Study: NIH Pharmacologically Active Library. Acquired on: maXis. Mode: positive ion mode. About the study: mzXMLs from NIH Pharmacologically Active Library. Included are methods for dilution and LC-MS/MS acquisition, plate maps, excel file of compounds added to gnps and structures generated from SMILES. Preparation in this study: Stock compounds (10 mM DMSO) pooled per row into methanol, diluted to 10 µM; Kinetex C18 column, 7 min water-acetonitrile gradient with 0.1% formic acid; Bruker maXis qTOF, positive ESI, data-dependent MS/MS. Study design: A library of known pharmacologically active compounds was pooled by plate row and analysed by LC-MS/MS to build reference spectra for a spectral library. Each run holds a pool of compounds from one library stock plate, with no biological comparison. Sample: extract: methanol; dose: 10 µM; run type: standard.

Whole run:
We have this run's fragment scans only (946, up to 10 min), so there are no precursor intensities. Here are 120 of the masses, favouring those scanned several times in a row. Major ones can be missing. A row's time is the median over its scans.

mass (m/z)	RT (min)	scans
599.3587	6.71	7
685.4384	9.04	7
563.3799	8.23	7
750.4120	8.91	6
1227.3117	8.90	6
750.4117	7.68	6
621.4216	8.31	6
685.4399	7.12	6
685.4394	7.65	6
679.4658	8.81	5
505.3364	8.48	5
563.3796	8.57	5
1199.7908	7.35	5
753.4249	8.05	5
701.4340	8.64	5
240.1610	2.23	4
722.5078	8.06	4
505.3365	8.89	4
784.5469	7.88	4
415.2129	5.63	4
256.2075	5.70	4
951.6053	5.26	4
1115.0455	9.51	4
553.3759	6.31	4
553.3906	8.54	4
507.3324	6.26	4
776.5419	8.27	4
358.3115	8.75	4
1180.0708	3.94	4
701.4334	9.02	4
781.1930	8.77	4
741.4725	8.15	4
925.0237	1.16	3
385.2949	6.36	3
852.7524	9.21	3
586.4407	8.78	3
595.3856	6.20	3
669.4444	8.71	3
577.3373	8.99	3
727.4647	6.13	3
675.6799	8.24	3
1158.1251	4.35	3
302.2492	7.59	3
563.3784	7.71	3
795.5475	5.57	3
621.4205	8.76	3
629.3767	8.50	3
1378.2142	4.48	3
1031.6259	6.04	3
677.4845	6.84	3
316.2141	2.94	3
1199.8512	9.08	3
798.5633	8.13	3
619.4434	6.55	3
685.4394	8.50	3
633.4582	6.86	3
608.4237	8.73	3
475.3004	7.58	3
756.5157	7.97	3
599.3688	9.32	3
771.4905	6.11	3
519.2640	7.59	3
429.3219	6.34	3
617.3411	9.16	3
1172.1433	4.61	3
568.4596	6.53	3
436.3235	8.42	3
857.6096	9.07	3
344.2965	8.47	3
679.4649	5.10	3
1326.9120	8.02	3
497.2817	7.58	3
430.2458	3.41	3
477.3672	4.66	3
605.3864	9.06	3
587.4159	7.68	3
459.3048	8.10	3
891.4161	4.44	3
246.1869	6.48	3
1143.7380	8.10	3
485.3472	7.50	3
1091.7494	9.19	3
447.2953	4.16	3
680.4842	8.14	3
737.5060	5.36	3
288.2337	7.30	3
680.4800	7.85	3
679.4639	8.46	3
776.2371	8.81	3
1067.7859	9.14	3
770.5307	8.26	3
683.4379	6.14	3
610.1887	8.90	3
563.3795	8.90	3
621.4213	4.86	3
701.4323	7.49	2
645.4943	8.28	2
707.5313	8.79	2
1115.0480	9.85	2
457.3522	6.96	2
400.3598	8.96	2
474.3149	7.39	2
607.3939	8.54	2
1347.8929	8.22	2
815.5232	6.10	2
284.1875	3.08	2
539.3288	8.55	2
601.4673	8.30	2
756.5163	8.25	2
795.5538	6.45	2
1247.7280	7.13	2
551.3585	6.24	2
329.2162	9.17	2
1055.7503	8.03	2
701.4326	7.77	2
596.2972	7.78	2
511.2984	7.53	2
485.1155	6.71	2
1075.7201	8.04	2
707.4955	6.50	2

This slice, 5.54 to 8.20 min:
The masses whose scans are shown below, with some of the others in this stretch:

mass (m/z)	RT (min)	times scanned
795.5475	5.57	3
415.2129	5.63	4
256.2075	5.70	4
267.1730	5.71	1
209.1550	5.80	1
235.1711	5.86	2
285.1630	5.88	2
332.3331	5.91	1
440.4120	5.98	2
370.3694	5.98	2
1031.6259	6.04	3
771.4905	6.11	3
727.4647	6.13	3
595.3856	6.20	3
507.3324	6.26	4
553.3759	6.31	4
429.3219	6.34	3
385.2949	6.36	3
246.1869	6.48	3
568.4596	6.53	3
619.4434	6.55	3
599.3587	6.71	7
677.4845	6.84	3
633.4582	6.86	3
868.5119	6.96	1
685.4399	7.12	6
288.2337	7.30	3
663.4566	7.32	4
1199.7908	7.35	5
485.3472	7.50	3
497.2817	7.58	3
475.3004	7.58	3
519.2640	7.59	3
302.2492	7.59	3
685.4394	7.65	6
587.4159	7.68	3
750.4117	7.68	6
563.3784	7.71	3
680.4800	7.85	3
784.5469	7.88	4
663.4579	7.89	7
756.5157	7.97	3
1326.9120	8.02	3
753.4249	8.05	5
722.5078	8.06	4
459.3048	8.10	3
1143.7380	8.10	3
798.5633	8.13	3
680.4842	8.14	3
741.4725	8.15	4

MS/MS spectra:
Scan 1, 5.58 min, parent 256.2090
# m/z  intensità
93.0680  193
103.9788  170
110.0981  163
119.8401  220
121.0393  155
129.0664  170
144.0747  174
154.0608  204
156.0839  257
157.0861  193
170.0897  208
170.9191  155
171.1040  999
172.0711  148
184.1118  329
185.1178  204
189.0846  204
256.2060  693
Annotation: Tentative composition C18H26N+. A better scan would help confirm this. Much of the strong signal is not assigned to this ion.

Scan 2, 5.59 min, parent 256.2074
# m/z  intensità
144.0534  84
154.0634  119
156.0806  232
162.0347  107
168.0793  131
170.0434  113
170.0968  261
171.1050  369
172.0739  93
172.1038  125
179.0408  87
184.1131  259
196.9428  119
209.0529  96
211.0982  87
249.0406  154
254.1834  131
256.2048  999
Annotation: Tentative composition C18H26N+. A better scan would help confirm this.

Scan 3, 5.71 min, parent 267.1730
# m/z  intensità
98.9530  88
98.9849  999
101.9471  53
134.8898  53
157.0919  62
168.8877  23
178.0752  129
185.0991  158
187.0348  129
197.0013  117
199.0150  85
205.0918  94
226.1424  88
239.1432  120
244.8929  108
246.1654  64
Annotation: Ion C12H28O4P+, likely [M+H]+ of C12H27O4P; structure open. A better scan would help confirm this. Estimated probability 0.76.
Peak assignments:
  98.9849 H4O4P+ (loss of C12H24)

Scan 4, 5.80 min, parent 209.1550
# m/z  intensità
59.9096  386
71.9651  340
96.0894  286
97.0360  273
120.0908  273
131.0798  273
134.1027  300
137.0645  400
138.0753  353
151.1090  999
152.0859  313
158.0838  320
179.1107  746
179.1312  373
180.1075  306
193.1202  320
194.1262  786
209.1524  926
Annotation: Tentative composition C13H21O2+. A better scan would help confirm this. Much of the strong signal is not assigned to this ion.

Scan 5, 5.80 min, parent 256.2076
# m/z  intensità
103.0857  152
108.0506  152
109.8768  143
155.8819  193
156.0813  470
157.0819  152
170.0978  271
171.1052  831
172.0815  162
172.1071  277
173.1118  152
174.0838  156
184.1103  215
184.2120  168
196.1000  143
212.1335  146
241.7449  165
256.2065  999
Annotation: Tentative composition C18H26N+. A better scan would help confirm this. Much of the strong signal is not assigned to this ion.

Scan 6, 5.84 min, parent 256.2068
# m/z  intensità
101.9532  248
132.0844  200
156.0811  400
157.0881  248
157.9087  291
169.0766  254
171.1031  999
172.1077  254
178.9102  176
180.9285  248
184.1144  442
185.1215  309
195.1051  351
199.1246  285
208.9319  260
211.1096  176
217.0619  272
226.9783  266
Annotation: Ion C18H26N+, likely [M+H]+ of C18H25N; structure open. Much of the strong signal is not assigned to this ion.

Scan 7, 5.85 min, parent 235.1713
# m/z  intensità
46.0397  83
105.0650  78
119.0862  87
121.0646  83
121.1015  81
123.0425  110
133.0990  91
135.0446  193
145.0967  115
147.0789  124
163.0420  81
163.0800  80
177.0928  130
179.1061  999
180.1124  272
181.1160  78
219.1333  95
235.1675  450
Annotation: Tentative composition C15H23O2+. Estimated probability 0.60.
Peak assignments:
  235.1675 C15H23O2+ precursor
  179.1061 C11H15O2+ (loss of C4H8)
  147.0789 C10H11O+ (loss of C5H12O)
  135.0446 C8H7O2+ (loss of C7H16)
  133.0990 C10H13+ (loss of C5H10O2)
  123.0425 C7H7O2+ (loss of C8H16)
  121.1015 C9H13+ (loss of C6H10O2)
  121.0646 C8H9O+ (loss of C7H14O)
  119.0862 C9H11+ (loss of C6H12O2)

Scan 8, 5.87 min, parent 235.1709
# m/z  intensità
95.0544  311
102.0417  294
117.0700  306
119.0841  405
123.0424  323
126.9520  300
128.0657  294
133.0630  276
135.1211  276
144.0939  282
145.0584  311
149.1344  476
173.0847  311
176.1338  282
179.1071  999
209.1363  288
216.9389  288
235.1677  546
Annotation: Ion formula C15H23O2+; adduct and structure open. A better scan would help confirm this. Much of the strong signal is not assigned to this ion.

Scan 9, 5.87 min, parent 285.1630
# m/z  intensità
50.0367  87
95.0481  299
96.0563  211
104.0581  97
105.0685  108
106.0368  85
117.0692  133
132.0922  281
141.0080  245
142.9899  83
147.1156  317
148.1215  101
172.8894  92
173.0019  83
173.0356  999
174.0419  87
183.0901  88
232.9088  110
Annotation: Ion C15H26O3P+, likely [M+H]+ of C15H25O3P; structure open. Estimated probability 0.90. Likely class: Benzene and substituted derivatives. A better scan would help confirm this.
Peak assignments:
  173.0356 C7H10O3P+ (loss of C8H16)
  147.1156 C11H15+ (loss of C4H11O3P)
  142.9899 C5H4O3P+ (loss of C10H22)
  117.0692 C9H9+
  105.0685 C8H9+ (loss of C7H17O3P)

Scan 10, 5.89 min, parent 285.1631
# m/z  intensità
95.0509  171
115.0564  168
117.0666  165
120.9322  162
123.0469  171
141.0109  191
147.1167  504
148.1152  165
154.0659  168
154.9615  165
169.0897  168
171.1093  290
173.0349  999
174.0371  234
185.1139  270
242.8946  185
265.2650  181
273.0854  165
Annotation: Ion formula C15H26O3P+; adduct and structure open. A better scan would help confirm this. Much of the strong signal is not assigned to this ion.

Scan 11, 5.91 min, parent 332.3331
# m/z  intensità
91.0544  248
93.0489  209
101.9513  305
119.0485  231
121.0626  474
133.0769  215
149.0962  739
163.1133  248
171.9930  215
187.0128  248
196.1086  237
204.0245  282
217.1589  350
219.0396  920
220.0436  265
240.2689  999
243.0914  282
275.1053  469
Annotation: [M]+ of C23H42N; probably Benzyl-dimethyl-tetradecylammonium, CCCCCCCCCCCCCC[N+](C)(C)Cc1ccccc1 or a near isomer. Much of the strong signal is not assigned to this ion.

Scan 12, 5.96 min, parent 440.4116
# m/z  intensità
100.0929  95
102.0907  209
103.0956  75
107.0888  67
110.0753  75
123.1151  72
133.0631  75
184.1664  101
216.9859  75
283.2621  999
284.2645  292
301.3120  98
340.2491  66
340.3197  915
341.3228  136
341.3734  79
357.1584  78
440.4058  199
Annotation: Ion C27H54NO3+, likely [M+H]+ of C27H53NO3; structure open. Estimated probability 0.88.
Peak assignments:
  440.4058 C27H54NO3+ precursor
  341.3734 C23H49O+ (loss of C4H5NO2)
  340.3197 C21H42NO2+ (loss of C6H12O)
  301.3120 C19H41O2+ (loss of C8H13NO)
  283.2621 C18H35O2+ (loss of C9H19NO)
  133.0631 C9H9O+
  123.1151 C9H15+
  102.0907 C5H12NO+
Candidates for C27H53NO3 [M+H]+, with the chance of each:
  CCCCCCCCCCCCCCCC(=O)OCCN1C(C)(C)CC(O)CC1(C)C (in silico) 21%
  other 79%

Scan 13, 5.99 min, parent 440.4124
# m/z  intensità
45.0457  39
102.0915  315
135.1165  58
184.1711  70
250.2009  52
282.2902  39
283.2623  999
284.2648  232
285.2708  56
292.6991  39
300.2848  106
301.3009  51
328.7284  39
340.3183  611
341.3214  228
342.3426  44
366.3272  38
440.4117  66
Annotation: Ion C27H54NO3+, likely [M+H]+ of C27H53NO3; structure open. Estimated probability 0.92. Likely class: Fatty Acyls.
Peak assignments:
  440.4117 C27H54NO3+ precursor
  340.3183 C21H42NO2+ (loss of C6H12O)
  283.2623 C18H35O2+ (loss of C9H19NO)
  184.1711 C11H22NO+
  135.1165 C10H15+
  102.0915 C5H12NO+
Candidates for C27H53NO3 [M+H]+, with the chance of each:
  CCCCCCCCCCCCCCCC(=O)OCCN1C(C)(C)CC(O)CC1(C)C (in silico) 21%
  other 79%

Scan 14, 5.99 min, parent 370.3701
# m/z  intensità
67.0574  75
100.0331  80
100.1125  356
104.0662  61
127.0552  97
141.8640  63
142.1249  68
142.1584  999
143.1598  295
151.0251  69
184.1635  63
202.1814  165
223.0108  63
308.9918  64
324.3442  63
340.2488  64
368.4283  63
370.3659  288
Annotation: Tentative composition C23H48NO2+. A better scan would help confirm this. Estimated probability 0.79.
Peak assignments:
  370.3659 C23H48NO2+ precursor
  202.1814 C11H24NO2+ (loss of C12H24)
  142.1584 C9H20N+
  100.1125 C6H14N+

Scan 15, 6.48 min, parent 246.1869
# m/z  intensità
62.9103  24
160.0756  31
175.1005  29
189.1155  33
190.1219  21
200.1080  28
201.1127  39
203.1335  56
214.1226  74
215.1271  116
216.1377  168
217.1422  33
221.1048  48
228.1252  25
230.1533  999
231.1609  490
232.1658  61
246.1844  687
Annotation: Ion C16H24NO+, likely [M+H]+ of C16H23NO; structure open. Estimated probability 0.92.
Peak assignments:
  246.1844 C16H24NO+ precursor
  230.1533 C15H20NO+ (loss of CH4)
  216.1377 C14H18NO+ (loss of C2H6)
Candidates for C16H23NO [M+H]+, with the chance of each:
  5,7-ditert-butyl-2-methyl-1,3-benzoxazole, Cc1nc2cc(C(C)(C)C)cc(C(C)(C)C)c2o1 33%
  6,8-ditert-butyl-2H-pyrano[2,3-c]pyridine, CC(C)(C)c1cc2c(c(C(C)(C)C)n1)OCC=C2 4%
  other 63%

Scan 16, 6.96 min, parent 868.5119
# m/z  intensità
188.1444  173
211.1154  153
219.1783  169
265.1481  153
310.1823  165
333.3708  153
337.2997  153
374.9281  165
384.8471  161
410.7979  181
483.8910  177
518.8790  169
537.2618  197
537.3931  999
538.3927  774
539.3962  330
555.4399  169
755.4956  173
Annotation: Tentative composition C45H74NO15+. A better scan would help confirm this. Estimated probability 0.84.
Peak assignments:
  755.4956 C41H71O12+ (loss of C4H3NO3)
  555.4399 C36H59O4+
  211.1154 C8H19O6+
  188.1444 C13H18N+

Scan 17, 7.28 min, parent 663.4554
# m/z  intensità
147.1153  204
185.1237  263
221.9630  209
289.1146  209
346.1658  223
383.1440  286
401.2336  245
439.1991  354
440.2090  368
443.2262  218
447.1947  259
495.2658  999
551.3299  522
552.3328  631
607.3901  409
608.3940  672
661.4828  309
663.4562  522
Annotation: Ion formula C42H64O4P+; adduct and structure open. Estimated probability 0.98.
Peak assignments:
  663.4562 C42H64O4P+ precursor
  607.3901 C38H56O4P+ (loss of C4H8)
  551.3299 C34H48O4P+ (loss of C8H16)
  495.2658 C30H40O4P+ (loss of C12H24)
  439.1991 C26H32O4P+
  383.1440 C22H24O4P+
  147.1153 C11H15+
Candidates for C42H63O4P [M+H]+, with the chance of each:
  Tris(2,4-di-tert-butylphenyl)phosphate, CC(C)(C)c1ccc(OP(=O)(Oc2ccc(C(C)(C)C)cc2C(C)(C)C)Oc2ccc(C(C)(C)C)cc2C(C)(C)C)c(C(C)(C)C)c1 21%
  tris(2,6-ditert-butylphenyl) phosphate, CC(C)(C)c1cccc(C(C)(C)C)c1OP(=O)(Oc1c(C(C)(C)C)cccc1C(C)(C)C)Oc1c(C(C)(C)C)cccc1C(C)(C)C 5%
  CC(C)(C)c1cc(OP(=O)(Oc2ccc(C(C)(C)C)cc2C(C)(C)C)Oc2ccc(C(C)(C)C)cc2C(C)(C)C)cc(C(C)(C)C)c1 3%
  other 71%

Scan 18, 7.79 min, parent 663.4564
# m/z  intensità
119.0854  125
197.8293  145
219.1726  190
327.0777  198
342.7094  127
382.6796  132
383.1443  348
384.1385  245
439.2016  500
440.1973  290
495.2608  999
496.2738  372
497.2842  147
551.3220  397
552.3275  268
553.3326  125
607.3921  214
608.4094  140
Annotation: Ion formula C42H64O4P+; adduct and structure open. Estimated probability 0.91.
Peak assignments:
  607.3921 C38H56O4P+ (loss of C4H8)
  551.3220 C34H48O4P+ (loss of C8H16)
  497.2842 C30H42O4P+ (loss of C12H22)
  495.2608 C30H40O4P+ (loss of C12H24)
  439.2016 C26H32O4P+
  219.1726 C15H23O+
  119.0854 C9H11+
Candidates for C42H63O4P [M+H]+, with the chance of each:
  Tris(2,4-di-tert-butylphenyl)phosphate, CC(C)(C)c1ccc(OP(=O)(Oc2ccc(C(C)(C)C)cc2C(C)(C)C)Oc2ccc(C(C)(C)C)cc2C(C)(C)C)c(C(C)(C)C)c1 21%
  tris(2,6-ditert-butylphenyl) phosphate, CC(C)(C)c1cccc(C(C)(C)C)c1OP(=O)(Oc1c(C(C)(C)C)cccc1C(C)(C)C)Oc1c(C(C)(C)C)cccc1C(C)(C)C 5%
  tris(2,5-ditert-butylphenyl) phosphate, CC(C)(C)c1ccc(C(C)(C)C)c(OP(=O)(Oc2cc(C(C)(C)C)ccc2C(C)(C)C)Oc2cc(C(C)(C)C)ccc2C(C)(C)C)c1 3%
  other 71%

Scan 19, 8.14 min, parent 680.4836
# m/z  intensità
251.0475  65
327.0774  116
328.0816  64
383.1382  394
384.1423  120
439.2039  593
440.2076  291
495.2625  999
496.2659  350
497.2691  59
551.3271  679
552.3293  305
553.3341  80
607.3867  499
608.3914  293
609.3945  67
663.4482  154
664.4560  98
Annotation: Ion formula C42H67NO4P+; adduct and structure open. Estimated probability 0.94. Likely class: Organic phosphoric acids and derivatives.
Peak assignments:
  663.4482 C42H64O4P+ (loss of NH3)
  608.3914 C37H55NO4P+ (loss of C5H12)
  607.3867 C38H56O4P+ (loss of C4H11N)
  551.3271 C34H48O4P+ (loss of C8H19N)
  495.2625 C30H40O4P+ (loss of C12H27N)
  439.2039 C26H32O4P+
  383.1382 C22H24O4P+

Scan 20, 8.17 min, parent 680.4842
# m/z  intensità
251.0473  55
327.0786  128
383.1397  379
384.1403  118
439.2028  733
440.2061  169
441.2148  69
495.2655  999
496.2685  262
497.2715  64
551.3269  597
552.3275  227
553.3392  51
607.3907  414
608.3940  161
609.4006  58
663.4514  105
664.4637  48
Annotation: Ion formula C42H67NO4P+; adduct and structure open. Estimated probability 0.94. Likely class: Organic phosphoric acids and derivatives.
Peak assignments:
  663.4514 C42H64O4P+ (loss of NH3)
  609.4006 C38H58O4P+ (loss of C4H9N)
  607.3907 C38H56O4P+ (loss of C4H11N)
  553.3392 C34H50O4P+ (loss of C8H17N)
  551.3269 C34H48O4P+ (loss of C8H19N)
  495.2655 C30H40O4P+ (loss of C12H27N)
  441.2148 C26H34O4P+
  439.2028 C26H32O4P+
  383.1397 C22H24O4P+

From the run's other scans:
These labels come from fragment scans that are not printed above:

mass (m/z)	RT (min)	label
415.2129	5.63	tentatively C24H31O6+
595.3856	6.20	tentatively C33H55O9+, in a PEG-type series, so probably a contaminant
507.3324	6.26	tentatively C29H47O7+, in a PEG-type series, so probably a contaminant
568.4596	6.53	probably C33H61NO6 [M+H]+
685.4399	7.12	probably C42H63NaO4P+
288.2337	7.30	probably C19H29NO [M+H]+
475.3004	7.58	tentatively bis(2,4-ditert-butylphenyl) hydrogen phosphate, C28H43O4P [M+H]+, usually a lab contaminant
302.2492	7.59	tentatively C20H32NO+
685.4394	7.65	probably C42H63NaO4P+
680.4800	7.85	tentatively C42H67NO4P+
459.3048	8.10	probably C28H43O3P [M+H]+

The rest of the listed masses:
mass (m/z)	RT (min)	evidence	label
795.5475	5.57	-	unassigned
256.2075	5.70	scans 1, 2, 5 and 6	probably C18H25N [M+H]+ (the spectrum may be mixed)
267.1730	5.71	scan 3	probably C12H27O4P [M+H]+
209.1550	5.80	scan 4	tentatively C13H21O2+ (the spectrum may be mixed)
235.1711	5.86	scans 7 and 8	tentatively C15H23O2+
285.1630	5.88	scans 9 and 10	probably C15H25O3P [M+H]+
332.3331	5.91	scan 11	likely Benzyl-dimethyl-tetradecylammonium or an isomer, C23H42N [M]+ (the spectrum may be mixed), usually a lab contaminant
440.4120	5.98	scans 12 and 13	probably C27H53NO3 [M+H]+
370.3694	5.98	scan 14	tentatively C23H48NO2+
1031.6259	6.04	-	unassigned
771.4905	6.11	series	probably a PEG-type polymer or detergent, in a series with steps of C2H4O
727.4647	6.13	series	probably a PEG-type polymer or detergent, in a series with steps of C2H4O
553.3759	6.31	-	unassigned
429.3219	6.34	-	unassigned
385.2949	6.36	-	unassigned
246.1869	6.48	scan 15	probably C16H23NO [M+H]+
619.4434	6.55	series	probably a PEG-type polymer or detergent, in a series with steps of C2H4O
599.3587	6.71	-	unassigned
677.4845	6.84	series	probably a PEG-type polymer or detergent, in a series with steps of C2H4O
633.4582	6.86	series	probably a PEG-type polymer or detergent, in a series with steps of C2H4O
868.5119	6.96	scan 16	tentatively C45H74NO15+
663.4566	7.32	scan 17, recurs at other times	C42H64O4P+ (perhaps background, or a peak's tail)
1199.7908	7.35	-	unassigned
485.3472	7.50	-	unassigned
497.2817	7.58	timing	probably [M+Na]+ of the molecule that gives 475.3004 (C28H43O4P), usually a lab contaminant
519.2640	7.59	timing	probably [M+2Na-H]+ of the molecule that gives 475.3004 (C28H43O4P), usually a lab contaminant
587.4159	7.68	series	probably a PEG-type polymer or detergent, in a series with steps of C2H4O
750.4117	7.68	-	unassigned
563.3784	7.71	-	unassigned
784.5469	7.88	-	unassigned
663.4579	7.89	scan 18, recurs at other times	C42H64O4P+ (perhaps background, or a peak's tail)
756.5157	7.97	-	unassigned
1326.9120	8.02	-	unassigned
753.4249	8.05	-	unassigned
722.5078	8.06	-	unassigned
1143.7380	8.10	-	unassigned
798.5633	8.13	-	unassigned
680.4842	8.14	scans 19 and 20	C42H67NO4P+
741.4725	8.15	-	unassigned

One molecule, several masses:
- At 7.58 min, 3 masses probably come from one molecule, tentatively bis(2,4-ditert-butylphenyl) hydrogen phosphate (C28H43O4P), usually a lab contaminant: 475.3004 [M+H]+, 497.2817 [M+Na]+ and 519.2640 [M+2Na-H]+.